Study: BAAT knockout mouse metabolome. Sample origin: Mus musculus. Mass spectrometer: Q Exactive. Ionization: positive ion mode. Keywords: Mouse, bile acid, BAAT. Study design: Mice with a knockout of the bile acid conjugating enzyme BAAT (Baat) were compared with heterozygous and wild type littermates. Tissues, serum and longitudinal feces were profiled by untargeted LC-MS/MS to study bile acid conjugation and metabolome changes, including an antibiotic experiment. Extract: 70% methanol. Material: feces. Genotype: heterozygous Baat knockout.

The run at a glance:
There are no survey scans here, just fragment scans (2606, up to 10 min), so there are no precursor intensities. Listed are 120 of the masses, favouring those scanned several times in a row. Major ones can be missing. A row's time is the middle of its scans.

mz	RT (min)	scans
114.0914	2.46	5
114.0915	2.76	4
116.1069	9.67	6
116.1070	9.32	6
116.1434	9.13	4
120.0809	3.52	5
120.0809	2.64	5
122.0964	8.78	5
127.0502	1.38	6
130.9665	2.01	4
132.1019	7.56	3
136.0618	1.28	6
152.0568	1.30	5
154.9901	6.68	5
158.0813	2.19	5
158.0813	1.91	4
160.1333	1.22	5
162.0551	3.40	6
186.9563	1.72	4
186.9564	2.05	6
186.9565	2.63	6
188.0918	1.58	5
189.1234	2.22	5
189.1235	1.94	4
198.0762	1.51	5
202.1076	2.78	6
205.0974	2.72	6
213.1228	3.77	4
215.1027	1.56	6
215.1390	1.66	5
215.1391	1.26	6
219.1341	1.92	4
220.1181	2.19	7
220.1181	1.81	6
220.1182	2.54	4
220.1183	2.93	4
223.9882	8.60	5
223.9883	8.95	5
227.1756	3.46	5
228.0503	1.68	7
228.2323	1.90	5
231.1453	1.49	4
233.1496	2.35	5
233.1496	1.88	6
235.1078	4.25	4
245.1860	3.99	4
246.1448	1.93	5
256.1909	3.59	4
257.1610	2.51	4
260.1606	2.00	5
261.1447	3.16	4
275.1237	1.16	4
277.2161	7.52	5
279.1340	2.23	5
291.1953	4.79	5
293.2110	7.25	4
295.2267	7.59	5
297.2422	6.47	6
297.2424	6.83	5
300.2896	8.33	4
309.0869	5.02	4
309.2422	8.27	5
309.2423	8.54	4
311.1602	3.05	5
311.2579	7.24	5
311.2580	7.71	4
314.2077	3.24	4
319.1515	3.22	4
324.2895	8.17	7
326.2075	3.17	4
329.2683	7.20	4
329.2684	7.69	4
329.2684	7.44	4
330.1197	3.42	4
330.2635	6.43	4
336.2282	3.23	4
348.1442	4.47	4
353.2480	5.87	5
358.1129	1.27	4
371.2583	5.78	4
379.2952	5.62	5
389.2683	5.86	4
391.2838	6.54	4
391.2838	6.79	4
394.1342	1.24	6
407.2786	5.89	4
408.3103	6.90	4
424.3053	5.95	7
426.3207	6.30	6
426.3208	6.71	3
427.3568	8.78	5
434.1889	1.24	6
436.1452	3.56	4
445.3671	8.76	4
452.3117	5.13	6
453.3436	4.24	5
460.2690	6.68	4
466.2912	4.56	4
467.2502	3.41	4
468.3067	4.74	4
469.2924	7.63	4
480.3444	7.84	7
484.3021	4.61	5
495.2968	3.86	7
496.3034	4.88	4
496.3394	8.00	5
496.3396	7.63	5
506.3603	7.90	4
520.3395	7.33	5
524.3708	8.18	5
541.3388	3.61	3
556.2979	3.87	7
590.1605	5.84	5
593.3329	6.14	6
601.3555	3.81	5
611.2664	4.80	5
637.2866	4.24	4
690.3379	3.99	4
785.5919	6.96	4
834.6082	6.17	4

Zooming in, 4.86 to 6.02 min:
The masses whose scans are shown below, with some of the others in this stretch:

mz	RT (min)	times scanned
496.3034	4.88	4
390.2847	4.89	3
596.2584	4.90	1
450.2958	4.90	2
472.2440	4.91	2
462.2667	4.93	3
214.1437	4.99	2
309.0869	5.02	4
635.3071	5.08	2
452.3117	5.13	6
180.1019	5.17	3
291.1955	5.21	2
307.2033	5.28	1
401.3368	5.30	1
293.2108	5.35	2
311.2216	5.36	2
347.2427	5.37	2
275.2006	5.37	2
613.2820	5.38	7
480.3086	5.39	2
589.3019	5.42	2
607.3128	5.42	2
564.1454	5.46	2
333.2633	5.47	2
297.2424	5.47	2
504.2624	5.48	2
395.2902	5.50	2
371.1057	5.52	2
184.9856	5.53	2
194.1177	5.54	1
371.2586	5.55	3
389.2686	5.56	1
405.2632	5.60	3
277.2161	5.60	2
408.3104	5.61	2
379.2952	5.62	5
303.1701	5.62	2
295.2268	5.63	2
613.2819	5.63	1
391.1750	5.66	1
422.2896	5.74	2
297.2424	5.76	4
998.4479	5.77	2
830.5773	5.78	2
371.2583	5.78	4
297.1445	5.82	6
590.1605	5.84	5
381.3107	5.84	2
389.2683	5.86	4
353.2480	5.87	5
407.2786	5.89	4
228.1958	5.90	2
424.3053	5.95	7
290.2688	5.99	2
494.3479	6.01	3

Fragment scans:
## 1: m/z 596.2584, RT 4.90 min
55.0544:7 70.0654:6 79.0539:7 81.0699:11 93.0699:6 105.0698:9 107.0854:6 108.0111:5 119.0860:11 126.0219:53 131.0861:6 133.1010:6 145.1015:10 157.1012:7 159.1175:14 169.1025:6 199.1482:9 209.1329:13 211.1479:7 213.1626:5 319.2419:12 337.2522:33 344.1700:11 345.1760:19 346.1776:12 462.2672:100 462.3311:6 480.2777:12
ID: Tentative composition C26H46NO10S2+. Confidence 0.90.
Assigned peaks:
  55.0544 C4H7+
  70.0654 C4H8N+
  79.0539 C6H7+
  81.0699 C6H9+
  93.0699 C7H9+
  105.0698 C8H9+
  107.0854 C8H11+
  108.0111 C2H6NO2S+
  119.0860 C9H11+
  126.0219 C2H8NO3S+
  131.0861 C10H11+
  133.1010 C10H13+
  145.1015 C11H13+
  157.1012 C12H13+
  159.1175 C12H15+
  199.1482 C15H19+
  209.1329 C16H17+
  211.1479 C16H19+
  319.2419 C24H31+
  337.2522 C24H33O+
  345.1760 C13H29O10+

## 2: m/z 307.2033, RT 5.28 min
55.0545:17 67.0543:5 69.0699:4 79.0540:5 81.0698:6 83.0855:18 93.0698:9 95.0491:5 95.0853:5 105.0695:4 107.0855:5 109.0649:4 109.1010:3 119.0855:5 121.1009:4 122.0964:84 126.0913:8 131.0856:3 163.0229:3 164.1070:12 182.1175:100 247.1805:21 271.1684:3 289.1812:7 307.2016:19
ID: Tentative composition C17H27N2O3+. Confidence 0.51.
Assigned peaks:
  55.0545 C4H7+
  67.0543 C5H7+
  79.0540 C6H7+
  81.0698 C6H9+
  83.0855 C6H11+
  93.0698 C7H9+
  95.0491 C6H7O+
  95.0853 C7H11+
  107.0855 C8H11+
  119.0855 C9H11+
  121.1009 C9H13+
  122.0964 C8H12N+
  126.0913 C7H12NO+
  164.1070 C10H14NO+
  182.1175 C10H16NO2+
  247.1805 C15H23N2O+ (loss of C2H4O2)
  307.2016 C17H27N2O3+ (precursor)

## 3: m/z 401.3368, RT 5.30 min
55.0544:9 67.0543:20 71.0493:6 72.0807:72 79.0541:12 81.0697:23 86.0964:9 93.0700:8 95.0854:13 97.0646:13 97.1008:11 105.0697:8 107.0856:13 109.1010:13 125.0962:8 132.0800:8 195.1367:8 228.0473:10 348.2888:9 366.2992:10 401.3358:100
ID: Likely formula C22H44N2O4 ([M+H]+, ion C22H45N2O4+). Confidence 0.83.
Assigned peaks:
  55.0544 C4H7+
  67.0543 C5H7+
  71.0493 C4H7O+
  72.0807 C4H10N+
  79.0541 C6H7+
  81.0697 C6H9+
  86.0964 C5H12N+
  93.0700 C7H9+
  95.0854 C7H11+
  97.0646 C6H9O+
  97.1008 C7H13+
  105.0697 C8H9+
  107.0856 C8H11+
  109.1010 C8H13+
  125.0962 C8H13O+
  132.0800 C9H10N+
  348.2888 C22H38NO2+ (loss of 2 H2O + NH3)
  366.2992 C22H40NO3+ (loss of H2O + NH3)
  401.3358 C22H45N2O4+ (precursor)

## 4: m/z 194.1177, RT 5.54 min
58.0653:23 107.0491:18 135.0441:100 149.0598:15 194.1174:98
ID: [M]+ of C11H16NO2; best candidate, uncertain: (4-carboxyphenyl)methyl-trimethylazanium, C[N+](C)(C)Cc1ccc(C(=O)O)cc1. Confidence 0.57.
Possible structures for C11H16NO2 [M]+ (probability):
  (4-carboxyphenyl)methyl-trimethylazanium, C[N+](C)(C)Cc1ccc(C(=O)O)cc1 (0.57)
  (3-carboxyphenyl)methyl-trimethylazanium, C[N+](C)(C)Cc1cccc(C(=O)O)c1 (0.06)
  something else (0.37)
Assigned peaks:
  58.0653 C3H8N+
  107.0491 C7H7O+ (loss of C4H9NO)
  135.0441 C8H7O2+ (loss of C3H9N)
  149.0598 C9H9O2+ (loss of C2H7N)
  194.1174 C11H16NO2+ (precursor)

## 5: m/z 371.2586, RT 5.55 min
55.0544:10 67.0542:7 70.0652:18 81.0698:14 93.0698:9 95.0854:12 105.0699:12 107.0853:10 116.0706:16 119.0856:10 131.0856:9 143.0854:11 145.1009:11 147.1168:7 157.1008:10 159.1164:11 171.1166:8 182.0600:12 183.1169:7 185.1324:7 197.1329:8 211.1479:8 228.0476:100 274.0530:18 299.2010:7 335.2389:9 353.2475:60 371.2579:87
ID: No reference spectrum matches. No confident formula. Neutral losses: H2O to 353.2475. Low-mass fragments fit 171.1166 C13H15+, 159.1164 C12H15+, 157.1008 C12H13+, 147.1168 C11H15+, 145.1009 C11H13+, 143.0854 C11H11+, 131.0856 C10H11+, 119.0856 C9H11+, 116.0706 C5H10NO2+, 107.0853 C8H11+, 105.0699 C8H9+, 95.0854 C7H11+, 93.0698 C7H9+, 81.0698 C6H9+, 70.0652 C4H8N+, 67.0542 C5H7+, 55.0544 C4H7+.

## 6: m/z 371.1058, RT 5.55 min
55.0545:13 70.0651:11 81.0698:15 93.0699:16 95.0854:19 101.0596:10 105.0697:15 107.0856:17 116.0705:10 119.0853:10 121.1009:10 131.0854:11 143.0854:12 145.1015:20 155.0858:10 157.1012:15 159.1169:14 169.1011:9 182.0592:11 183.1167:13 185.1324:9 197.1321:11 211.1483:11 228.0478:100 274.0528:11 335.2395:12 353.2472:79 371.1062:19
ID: Tentative composition C19H19N2O4S+. Confidence 0.75.
Assigned peaks:
  55.0545 C4H7+
  70.0651 C4H8N+
  81.0698 C6H9+
  93.0699 C7H9+
  95.0854 C7H11+
  101.0596 C5H9O2+
  105.0697 C8H9+
  107.0856 C8H11+
  116.0705 C5H10NO2+
  119.0853 C9H11+
  121.1009 C9H13+
  131.0854 C10H11+
  143.0854 C11H11+
  145.1015 C11H13+
  155.0858 C12H11+
  157.1012 C12H13+
  159.1169 C12H15+
  169.1011 C13H13+
  182.0592 C12H8NO+
  183.1167 C14H15+
  197.1321 C15H17+
  211.1483 C16H19+
  228.0478 C13H10NOS+
  274.0528 C14H12NO3S+ (loss of C5H7NO)
  371.1062 C19H19N2O4S+ (precursor)

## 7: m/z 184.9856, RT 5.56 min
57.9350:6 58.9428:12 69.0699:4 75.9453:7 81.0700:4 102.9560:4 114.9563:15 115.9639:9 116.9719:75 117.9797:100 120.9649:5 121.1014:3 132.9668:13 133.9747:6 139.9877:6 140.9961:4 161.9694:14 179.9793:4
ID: Likely inorganic or metal-containing ion. Confidence 0.80.

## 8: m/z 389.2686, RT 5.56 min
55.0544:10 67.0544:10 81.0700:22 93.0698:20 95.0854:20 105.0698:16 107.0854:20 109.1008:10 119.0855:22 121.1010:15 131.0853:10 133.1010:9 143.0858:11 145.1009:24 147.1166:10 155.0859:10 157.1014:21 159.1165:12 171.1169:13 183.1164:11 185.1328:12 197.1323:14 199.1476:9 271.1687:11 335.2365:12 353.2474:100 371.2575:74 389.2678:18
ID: Likely formula C24H40O6 ([M+H-2H2O]+, ion C24H37O4+). Confidence 0.81. Class: Steroids and steroid derivatives.
Possible structures (probability):
  3beta,7alpha,12alpha-Trihydroxychol-5-en-24-oic Acid, CC(CCC(=O)O)C1CCC2C3C(O)C=C4CC(O)CCC4(C)C3CC(O)C12C as [M+H-H2O]+ (0.11)
  CC(CCC(=O)O)C1CCC2C3C(O)C(O)C4CC(O)CCC4(C)C3CC(O)C12C as [M+H-2H2O]+ (0.05)
  CC(CCC(=O)O)C1CCC2C3C(=O)C(O)C4CC(O)CCC4(C)C3CCC12C as [M+H-H2O]+ (0.04)
  something else (0.80)
Assigned peaks:
  55.0544 C4H7+
  67.0544 C5H7+
  81.0700 C6H9+
  93.0698 C7H9+
  95.0854 C7H11+
  105.0698 C8H9+
  107.0854 C8H11+
  109.1008 C8H13+
  119.0855 C9H11+
  121.1010 C9H13+
  131.0853 C10H11+
  133.1010 C10H13+
  143.0858 C11H11+
  145.1009 C11H13+
  147.1166 C11H15+
  155.0859 C12H11+
  157.1014 C12H13+
  159.1165 C12H15+
  171.1169 C13H15+
  183.1164 C14H15+
  185.1328 C14H17+
  197.1323 C15H17+
  199.1476 C15H19+
  271.1687 C18H23O2+
  335.2365 C24H31O+ (loss of 3 H2O)
  353.2474 C24H33O2+ (loss of 2 H2O)
  371.2575 C24H35O3+ (loss of H2O)
  389.2678 C24H37O4+ (precursor)

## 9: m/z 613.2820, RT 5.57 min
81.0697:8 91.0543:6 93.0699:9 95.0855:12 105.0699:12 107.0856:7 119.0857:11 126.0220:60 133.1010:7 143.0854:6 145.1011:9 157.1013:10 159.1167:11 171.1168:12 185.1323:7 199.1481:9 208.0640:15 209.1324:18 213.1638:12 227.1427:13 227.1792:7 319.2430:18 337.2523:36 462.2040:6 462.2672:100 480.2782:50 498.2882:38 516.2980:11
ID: The ion is C26H49N2O10S2+. Confidence 0.97. Class: Steroids and steroid derivatives.
Assigned peaks:
  81.0697 C6H9+
  91.0543 C7H7+
  93.0699 C7H9+
  95.0855 C7H11+
  105.0699 C8H9+
  107.0856 C8H11+
  119.0857 C9H11+
  126.0220 C2H8NO3S+
  133.1010 C10H13+
  143.0854 C11H11+
  145.1011 C11H13+
  157.1013 C12H13+
  159.1167 C12H15+
  171.1168 C13H15+
  185.1323 C14H17+
  199.1481 C15H19+
  208.0640 C7H14NO4S+
  213.1638 C16H21+
  227.1427 C16H19O+
  227.1792 C17H23+
  319.2430 C24H31+
  516.2980 C26H46NO7S+ (loss of H3NO3S)

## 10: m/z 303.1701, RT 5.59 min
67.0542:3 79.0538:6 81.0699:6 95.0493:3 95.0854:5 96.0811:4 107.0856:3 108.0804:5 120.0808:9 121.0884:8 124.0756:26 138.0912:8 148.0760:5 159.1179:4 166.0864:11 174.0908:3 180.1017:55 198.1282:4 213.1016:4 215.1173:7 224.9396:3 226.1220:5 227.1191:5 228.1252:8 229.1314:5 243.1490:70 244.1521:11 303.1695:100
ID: [M+H]+ of C17H22N2O3; a weak lead is CCC1=C(C)C(=O)NC1=Cc1[nH]c(C)c(CCC(=O)O)c1C or something close to it. Confidence 0.51.
Possible structures for C17H22N2O3 [M+H]+ (probability):
  CCC1=C(C)C(=O)NC1=Cc1[nH]c(C)c(CCC(=O)O)c1C (0.36)
  CCC1=C(CC)C(=Cc2[nH]cc(CCC(=O)O)c2C)NC1=O (0.03)
  something else (0.61)
Assigned peaks:
  67.0542 C5H7+
  79.0538 C6H7+
  81.0699 C6H9+
  95.0493 C6H7O+
  95.0854 C7H11+
  96.0811 C6H10N+
  107.0856 C8H11+
  108.0804 C7H10N+
  120.0808 C8H10N+
  121.0884 C8H11N+•
  124.0756 C7H10NO+
  138.0912 C8H12NO+
  148.0760 C9H10NO+
  166.0864 C9H12NO2+
  174.0908 C11H12NO+
  180.1017 C10H14NO2+
  198.1282 C14H16N+
  213.1016 C13H13N2O+ (loss of C4H10O2)
  215.1173 C13H15N2O+ (loss of C4H8O2)
  226.1220 C15H16NO+ (loss of C2H7NO2)
  228.1252 C14H16N2O+•
  243.1490 C15H19N2O+ (loss of C2H4O2)
  303.1695 C17H23N2O3+ (precursor)

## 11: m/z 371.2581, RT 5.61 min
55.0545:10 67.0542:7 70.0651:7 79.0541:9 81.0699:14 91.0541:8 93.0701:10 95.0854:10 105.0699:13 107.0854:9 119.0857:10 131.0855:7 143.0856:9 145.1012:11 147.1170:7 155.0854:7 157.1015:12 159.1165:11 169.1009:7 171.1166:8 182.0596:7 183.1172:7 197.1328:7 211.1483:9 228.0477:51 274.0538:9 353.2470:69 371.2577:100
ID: Likely formula C24H38O5 ([M+H-2H2O]+, ion C24H35O3+). Confidence 0.90. Class: Steroids and steroid derivatives.
Possible structures for C24H38O5 [M+H-2H2O]+ (probability):
  CC(CCC(=O)O)C1CCC2C3=C(CC(O)C21C)C1(C)CCC(O)CC1CC3O (0.10)
  something else (0.90)
Assigned peaks:
  55.0545 C4H7+
  67.0542 C5H7+
  79.0541 C6H7+
  81.0699 C6H9+
  91.0541 C7H7+
  93.0701 C7H9+
  95.0854 C7H11+
  105.0699 C8H9+
  107.0854 C8H11+
  119.0857 C9H11+
  131.0855 C10H11+
  143.0856 C11H11+
  145.1012 C11H13+
  147.1170 C11H15+
  155.0854 C12H11+
  157.1015 C12H13+
  159.1165 C12H15+
  169.1009 C13H13+
  171.1166 C13H15+
  183.1172 C14H15+
  197.1328 C15H17+
  211.1483 C16H19+
  353.2470 C24H33O2+ (loss of H2O)
  371.2577 C24H35O3+ (precursor)

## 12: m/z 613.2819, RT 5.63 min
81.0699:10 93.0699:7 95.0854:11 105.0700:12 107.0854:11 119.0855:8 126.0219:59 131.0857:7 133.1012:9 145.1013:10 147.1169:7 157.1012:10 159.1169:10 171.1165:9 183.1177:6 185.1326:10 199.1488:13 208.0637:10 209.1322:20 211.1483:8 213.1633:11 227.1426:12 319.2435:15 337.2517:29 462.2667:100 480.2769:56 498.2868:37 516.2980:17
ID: The ion is C26H49N2O10S2+. Confidence 0.97. Class: Steroids and steroid derivatives.
Assigned peaks:
  81.0699 C6H9+
  93.0699 C7H9+
  95.0854 C7H11+
  105.0700 C8H9+
  107.0854 C8H11+
  119.0855 C9H11+
  126.0219 C2H8NO3S+
  131.0857 C10H11+
  133.1012 C10H13+
  145.1013 C11H13+
  147.1169 C11H15+
  157.1012 C12H13+
  159.1169 C12H15+
  171.1165 C13H15+
  183.1177 C14H15+
  185.1326 C14H17+
  199.1488 C15H19+
  208.0637 C7H14NO4S+
  211.1483 C16H19+
  213.1633 C16H21+
  227.1426 C16H19O+
  516.2980 C26H46NO7S+ (loss of H3NO3S)

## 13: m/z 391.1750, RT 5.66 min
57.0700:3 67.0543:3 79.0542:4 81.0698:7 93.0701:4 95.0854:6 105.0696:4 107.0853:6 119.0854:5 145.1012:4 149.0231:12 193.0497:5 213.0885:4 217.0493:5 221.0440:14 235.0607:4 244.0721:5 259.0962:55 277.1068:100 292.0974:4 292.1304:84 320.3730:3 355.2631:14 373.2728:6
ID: Likely formula C21H26O7 ([M+H]+, ion C21H27O7+). Confidence 0.82.
Assigned peaks:
  79.0542 C6H7+
  81.0698 C6H9+
  93.0701 C7H9+
  95.0854 C7H11+
  105.0696 C8H9+
  107.0853 C8H11+
  119.0854 C9H11+
  149.0231 C8H5O3+
  193.0497 C10H9O4+
  217.0493 C12H9O4+
  221.0440 C11H9O5+
  235.0607 C12H11O5+
  259.0962 C15H15O4+
  277.1068 C15H17O5+
  292.1304 C16H20O5+•

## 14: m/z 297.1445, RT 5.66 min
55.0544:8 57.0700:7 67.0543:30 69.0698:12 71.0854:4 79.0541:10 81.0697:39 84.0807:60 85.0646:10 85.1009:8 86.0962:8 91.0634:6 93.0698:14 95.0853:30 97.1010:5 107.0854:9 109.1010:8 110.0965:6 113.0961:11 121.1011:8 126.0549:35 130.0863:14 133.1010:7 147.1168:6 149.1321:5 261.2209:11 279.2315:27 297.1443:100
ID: Tentative composition C14H21N2O5+. Confidence 0.57.
Possible structures for C14H20N2O5 [M+H]+ (probability):
  CC(=O)NC(CCCCn1ccc(=O)c(O)c1C)C(=O)O (in silico) (0.09)
  CC(=O)NC(CCCCn1cc(O)c(=O)cc1C)C(=O)O (in silico) (0.04)
  something else (0.87)
Assigned peaks:
  55.0544 C4H7+
  57.0700 C4H9+
  67.0543 C5H7+
  69.0698 C5H9+
  71.0854 C5H11+
  79.0541 C6H7+
  81.0697 C6H9+
  84.0807 C5H10N+
  85.0646 C5H9O+
  85.1009 C6H13+
  86.0962 C5H12N+
  93.0698 C7H9+
  95.0853 C7H11+
  97.1010 C7H13+
  107.0854 C8H11+
  109.1010 C8H13+
  110.0965 C7H12N+
  113.0961 C7H13O+
  121.1011 C9H13+
  126.0549 C6H8NO2+
  130.0863 C6H12NO2+
  133.1010 C10H13+
  147.1168 C11H15+
  149.1321 C11H17+
  297.1443 C14H21N2O5+ (precursor)

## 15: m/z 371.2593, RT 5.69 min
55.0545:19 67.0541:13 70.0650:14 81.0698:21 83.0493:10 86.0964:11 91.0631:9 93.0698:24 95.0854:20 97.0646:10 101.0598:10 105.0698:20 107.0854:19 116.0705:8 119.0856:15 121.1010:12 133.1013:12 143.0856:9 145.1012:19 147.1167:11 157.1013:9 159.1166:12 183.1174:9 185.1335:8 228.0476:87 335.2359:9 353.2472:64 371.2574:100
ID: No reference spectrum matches. No confident formula. Low-mass fragments fit 159.1166 C12H15+, 157.1013 C12H13+, 147.1167 C11H15+, 145.1012 C11H13+, 143.0856 C11H11+, 133.1013 C10H13+, 121.1010 C9H13+, 119.0856 C9H11+, 116.0705 C5H10NO2+, 107.0854 C8H11+, 105.0698 C8H9+, 101.0598 C5H9O2+, 97.0646 C6H9O+, 95.0854 C7H11+, 93.0698 C7H9+, 86.0964 C5H12N+, 83.0493 C5H7O+, 81.0698 C6H9+, 70.0650 C4H8N+, 67.0541 C5H7+, 55.0545 C4H7+.

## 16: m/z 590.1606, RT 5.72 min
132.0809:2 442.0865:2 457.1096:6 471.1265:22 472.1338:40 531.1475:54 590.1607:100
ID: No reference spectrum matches. Ranked ion formulas (unconfirmed): C26H28N3O13+, score 0.11.

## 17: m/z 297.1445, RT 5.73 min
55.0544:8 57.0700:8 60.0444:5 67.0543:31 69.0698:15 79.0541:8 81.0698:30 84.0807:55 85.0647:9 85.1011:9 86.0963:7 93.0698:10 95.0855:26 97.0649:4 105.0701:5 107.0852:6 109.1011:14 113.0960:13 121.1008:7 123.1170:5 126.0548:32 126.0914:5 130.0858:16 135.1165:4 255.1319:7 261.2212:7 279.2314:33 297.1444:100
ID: Tentative composition C14H21N2O5+. Confidence 0.57.
Possible structures for C14H20N2O5 [M+H]+ (probability):
  CC(=O)NC(CCCCn1ccc(=O)c(O)c1C)C(=O)O (in silico) (0.09)
  CC(=O)NC(CCCCn1cc(O)c(=O)cc1C)C(=O)O (in silico) (0.04)
  something else (0.87)
Assigned peaks:
  55.0544 C4H7+
  57.0700 C4H9+
  60.0444 C2H6NO+
  67.0543 C5H7+
  69.0698 C5H9+
  79.0541 C6H7+
  81.0698 C6H9+
  84.0807 C5H10N+
  85.0647 C5H9O+
  85.1011 C6H13+
  86.0963 C5H12N+
  93.0698 C7H9+
  95.0855 C7H11+
  97.0649 C6H9O+
  105.0701 C8H9+
  107.0852 C8H11+
  109.1011 C8H13+
  113.0960 C7H13O+
  121.1008 C9H13+
  123.1170 C9H15+
  126.0548 C6H8NO2+
  126.0914 C7H12NO+
  130.0858 C6H12NO2+
  135.1165 C10H15+
  297.1444 C14H21N2O5+ (precursor)

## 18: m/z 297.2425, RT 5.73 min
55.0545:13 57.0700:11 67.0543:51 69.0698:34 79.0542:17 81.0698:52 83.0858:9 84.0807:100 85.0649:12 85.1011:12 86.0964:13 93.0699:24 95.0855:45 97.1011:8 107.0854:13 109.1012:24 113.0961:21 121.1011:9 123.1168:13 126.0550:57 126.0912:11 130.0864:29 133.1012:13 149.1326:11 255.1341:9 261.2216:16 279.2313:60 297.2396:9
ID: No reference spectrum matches. No confident formula. Neutral losses: H2O to 279.2313, 2 H2O to 261.2216. Low-mass fragments fit 149.1326 C11H17+, 123.1168 C9H15+, 121.1011 C9H13+, 113.0961 C7H13O+, 109.1012 C8H13+, 107.0854 C8H11+, 97.1011 C7H13+, 95.0855 C7H11+, 93.0699 C7H9+, 86.0964 C5H12N+, 85.1011 C6H13+, 85.0649 C5H9O+, 84.0807 C5H10N+, 83.0858 C6H11+, 81.0698 C6H9+, 79.0542 C6H7+, 69.0698 C5H9+, 67.0543 C5H7+, 57.0700 C4H9+, 55.0545 C4H7+.

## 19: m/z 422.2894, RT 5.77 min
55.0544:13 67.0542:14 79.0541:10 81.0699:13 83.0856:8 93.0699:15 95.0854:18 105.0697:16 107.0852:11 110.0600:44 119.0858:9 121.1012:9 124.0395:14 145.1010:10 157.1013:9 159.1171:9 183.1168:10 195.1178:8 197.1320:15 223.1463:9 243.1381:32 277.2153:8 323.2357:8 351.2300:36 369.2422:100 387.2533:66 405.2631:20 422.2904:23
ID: The ion is C24H40NO5+. Confidence 0.91. Class: Steroids and steroid derivatives.
Assigned peaks:
  55.0544 C4H7+
  67.0542 C5H7+
  79.0541 C6H7+
  81.0699 C6H9+
  83.0856 C6H11+
  93.0699 C7H9+
  95.0854 C7H11+
  105.0697 C8H9+
  107.0852 C8H11+
  119.0858 C9H11+
  121.1012 C9H13+
  145.1010 C11H13+
  157.1013 C12H13+
  159.1171 C12H15+
  183.1168 C14H15+
  195.1178 C15H15+
  197.1320 C15H17+
  277.2153 C18H29O2+
  323.2357 C23H31O+
  369.2422 C24H33O3+ (loss of 2 H2O + NH3)
  387.2533 C24H35O4+ (loss of H2O + NH3)
  405.2631 C24H37O5+ (loss of NH3)
  422.2904 C24H40NO5+ (precursor)

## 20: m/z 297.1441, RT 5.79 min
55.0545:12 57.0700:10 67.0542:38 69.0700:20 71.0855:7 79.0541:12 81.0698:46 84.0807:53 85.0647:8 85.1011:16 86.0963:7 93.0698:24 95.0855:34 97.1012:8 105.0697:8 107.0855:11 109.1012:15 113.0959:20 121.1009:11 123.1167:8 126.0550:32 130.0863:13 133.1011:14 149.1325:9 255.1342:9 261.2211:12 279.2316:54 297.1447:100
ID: Tentative composition C14H21N2O5+. Confidence 0.57.
Possible structures for C14H20N2O5 [M+H]+ (probability):
  CC(=O)NC(CCCCn1ccc(=O)c(O)c1C)C(=O)O (in silico) (0.09)
  CC(=O)NC(CCCCn1cc(O)c(=O)cc1C)C(=O)O (in silico) (0.04)
  something else (0.87)
Assigned peaks:
  55.0545 C4H7+
  57.0700 C4H9+
  67.0542 C5H7+
  69.0700 C5H9+
  71.0855 C5H11+
  79.0541 C6H7+
  81.0698 C6H9+
  84.0807 C5H10N+
  85.0647 C5H9O+
  85.1011 C6H13+
  86.0963 C5H12N+
  93.0698 C7H9+
  95.0855 C7H11+
  97.1012 C7H13+
  105.0697 C8H9+
  107.0855 C8H11+
  109.1012 C8H13+
  113.0959 C7H13O+
  121.1009 C9H13+
  123.1167 C9H15+
  126.0550 C6H8NO2+
  130.0863 C6H12NO2+
  133.1011 C10H13+
  149.1325 C11H17+
  255.1342 C12H19N2O4+ (loss of C2H2O)
  297.1447 C14H21N2O5+ (precursor)

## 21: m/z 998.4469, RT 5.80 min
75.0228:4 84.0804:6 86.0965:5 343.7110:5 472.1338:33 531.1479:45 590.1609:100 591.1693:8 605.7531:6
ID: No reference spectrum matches. No confident formula. Low-mass fragments fit 86.0965 C5H12N+, 84.0804 C5H10N+.

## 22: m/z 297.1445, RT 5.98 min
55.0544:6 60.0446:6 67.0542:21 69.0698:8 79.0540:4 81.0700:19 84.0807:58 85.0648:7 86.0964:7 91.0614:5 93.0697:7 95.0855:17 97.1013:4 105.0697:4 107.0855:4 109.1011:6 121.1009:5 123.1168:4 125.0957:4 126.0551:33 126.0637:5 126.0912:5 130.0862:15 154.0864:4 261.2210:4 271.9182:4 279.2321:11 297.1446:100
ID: Tentative composition C14H21N2O5+. Confidence 0.57.
Possible structures for C14H20N2O5 [M+H]+ (probability):
  CC(=O)NC(CCCCn1ccc(=O)c(O)c1C)C(=O)O (in silico) (0.09)
  CC(=O)NC(CCCCn1cc(O)c(=O)cc1C)C(=O)O (in silico) (0.04)
  something else (0.87)
Assigned peaks:
  55.0544 C4H7+
  60.0446 C2H6NO+
  67.0542 C5H7+
  69.0698 C5H9+
  79.0540 C6H7+
  81.0700 C6H9+
  84.0807 C5H10N+
  85.0648 C5H9O+
  86.0964 C5H12N+
  93.0697 C7H9+
  95.0855 C7H11+
  97.1013 C7H13+
  105.0697 C8H9+
  107.0855 C8H11+
  109.1011 C8H13+
  121.1009 C9H13+
  123.1168 C9H15+
  125.0957 C8H13O+
  126.0551 C6H8NO2+
  126.0912 C7H12NO+
  130.0862 C6H12NO2+
  154.0864 C8H12NO2+
  297.1446 C14H21N2O5+ (precursor)

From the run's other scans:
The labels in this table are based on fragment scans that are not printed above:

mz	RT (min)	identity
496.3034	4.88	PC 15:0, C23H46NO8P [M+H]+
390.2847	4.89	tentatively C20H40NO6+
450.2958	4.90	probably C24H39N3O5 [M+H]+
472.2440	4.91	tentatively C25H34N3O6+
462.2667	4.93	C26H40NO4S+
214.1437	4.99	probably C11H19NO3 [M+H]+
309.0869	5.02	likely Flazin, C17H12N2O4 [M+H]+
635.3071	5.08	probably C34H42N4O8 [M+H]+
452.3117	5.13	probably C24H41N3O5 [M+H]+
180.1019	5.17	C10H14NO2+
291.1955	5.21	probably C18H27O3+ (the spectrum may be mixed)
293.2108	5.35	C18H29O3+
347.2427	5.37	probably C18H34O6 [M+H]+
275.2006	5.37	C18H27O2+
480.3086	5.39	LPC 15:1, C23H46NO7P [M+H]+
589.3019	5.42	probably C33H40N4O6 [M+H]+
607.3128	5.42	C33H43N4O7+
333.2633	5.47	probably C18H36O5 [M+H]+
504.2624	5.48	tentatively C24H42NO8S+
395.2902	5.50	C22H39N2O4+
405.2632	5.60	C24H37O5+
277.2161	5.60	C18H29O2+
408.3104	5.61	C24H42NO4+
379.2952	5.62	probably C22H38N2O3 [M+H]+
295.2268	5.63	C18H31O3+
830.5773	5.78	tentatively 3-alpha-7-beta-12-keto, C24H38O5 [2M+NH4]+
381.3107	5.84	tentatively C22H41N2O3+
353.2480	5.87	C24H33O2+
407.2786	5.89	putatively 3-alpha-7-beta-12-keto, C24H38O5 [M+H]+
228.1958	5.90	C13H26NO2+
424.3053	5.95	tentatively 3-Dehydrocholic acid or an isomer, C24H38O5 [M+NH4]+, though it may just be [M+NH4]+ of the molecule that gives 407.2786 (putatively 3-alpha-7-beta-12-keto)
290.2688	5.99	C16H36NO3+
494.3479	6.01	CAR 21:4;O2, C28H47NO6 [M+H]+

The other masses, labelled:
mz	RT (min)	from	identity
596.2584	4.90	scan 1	tentatively C26H46NO10S2+
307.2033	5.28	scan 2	tentatively C17H27N2O3+
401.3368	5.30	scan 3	probably C22H44N2O4 [M+H]+
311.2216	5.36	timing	probably [M+H-2H2O]+ of the molecule that gives 347.2427 (C18H34O6)
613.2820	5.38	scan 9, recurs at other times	C26H49N2O10S2+ (perhaps background, or a peak's tail)
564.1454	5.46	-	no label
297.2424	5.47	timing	probably [M+H-2H2O]+ of the molecule that gives 333.2633 (C18H36O5)
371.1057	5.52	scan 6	tentatively C19H19N2O4S+
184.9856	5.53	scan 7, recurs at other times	probably an inorganic or metal-containing ion (perhaps background, or a peak's tail)
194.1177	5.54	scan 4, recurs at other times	tentatively (4-carboxyphenyl)methyl-trimethylazanium, C11H16NO2 [M]+, usually a lab contaminant (perhaps background, or a peak's tail)
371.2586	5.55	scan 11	probably C24H38O5 [M+H-2H2O]+
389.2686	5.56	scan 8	probably C24H40O6 [M+H-2H2O]+
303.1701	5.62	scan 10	tentatively CCC1=C(C)C(=O)NC1=Cc1[nH]c(C)c(CCC(=O)O)c1C or an isomer, C17H22N2O3 [M+H]+
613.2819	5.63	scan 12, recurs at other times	C26H49N2O10S2+ (perhaps background, or a peak's tail)
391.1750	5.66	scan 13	probably C21H26O7 [M+H]+
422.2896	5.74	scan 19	C24H40NO5+
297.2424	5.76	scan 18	no label
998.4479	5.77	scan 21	no label
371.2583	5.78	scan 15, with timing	probably [M+H-2H2O]+ of the molecule that gives 830.5773 (tentatively 3-alpha-7-beta-12-keto)
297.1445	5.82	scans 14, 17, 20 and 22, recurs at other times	tentatively C14H21N2O5+ (perhaps background, or a peak's tail)
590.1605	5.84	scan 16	no label
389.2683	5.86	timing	probably [M+H-H2O]+ of the molecule that gives 407.2786 (putatively 3-alpha-7-beta-12-keto)

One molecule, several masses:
- At 5.37 min, 2 masses probably come from one molecule, C18H34O6: 347.2427 [M+H]+ and 311.2216 [M+H-2H2O]+.
- At 5.47 min, 2 masses probably come from one molecule, C18H36O5: 333.2633 [M+H]+ and 297.2424 [M+H-2H2O]+.
- At 5.78 min, 2 masses probably come from one molecule, tentatively 3-alpha-7-beta-12-keto (C24H38O5): 830.5773 [2M+NH4]+ and 371.2583 [M+H-2H2O]+.
- At 5.89 min, 2 masses probably come from one molecule, putatively 3-alpha-7-beta-12-keto (C24H38O5): 407.2786 [M+H]+ and 389.2683 [M+H-H2O]+.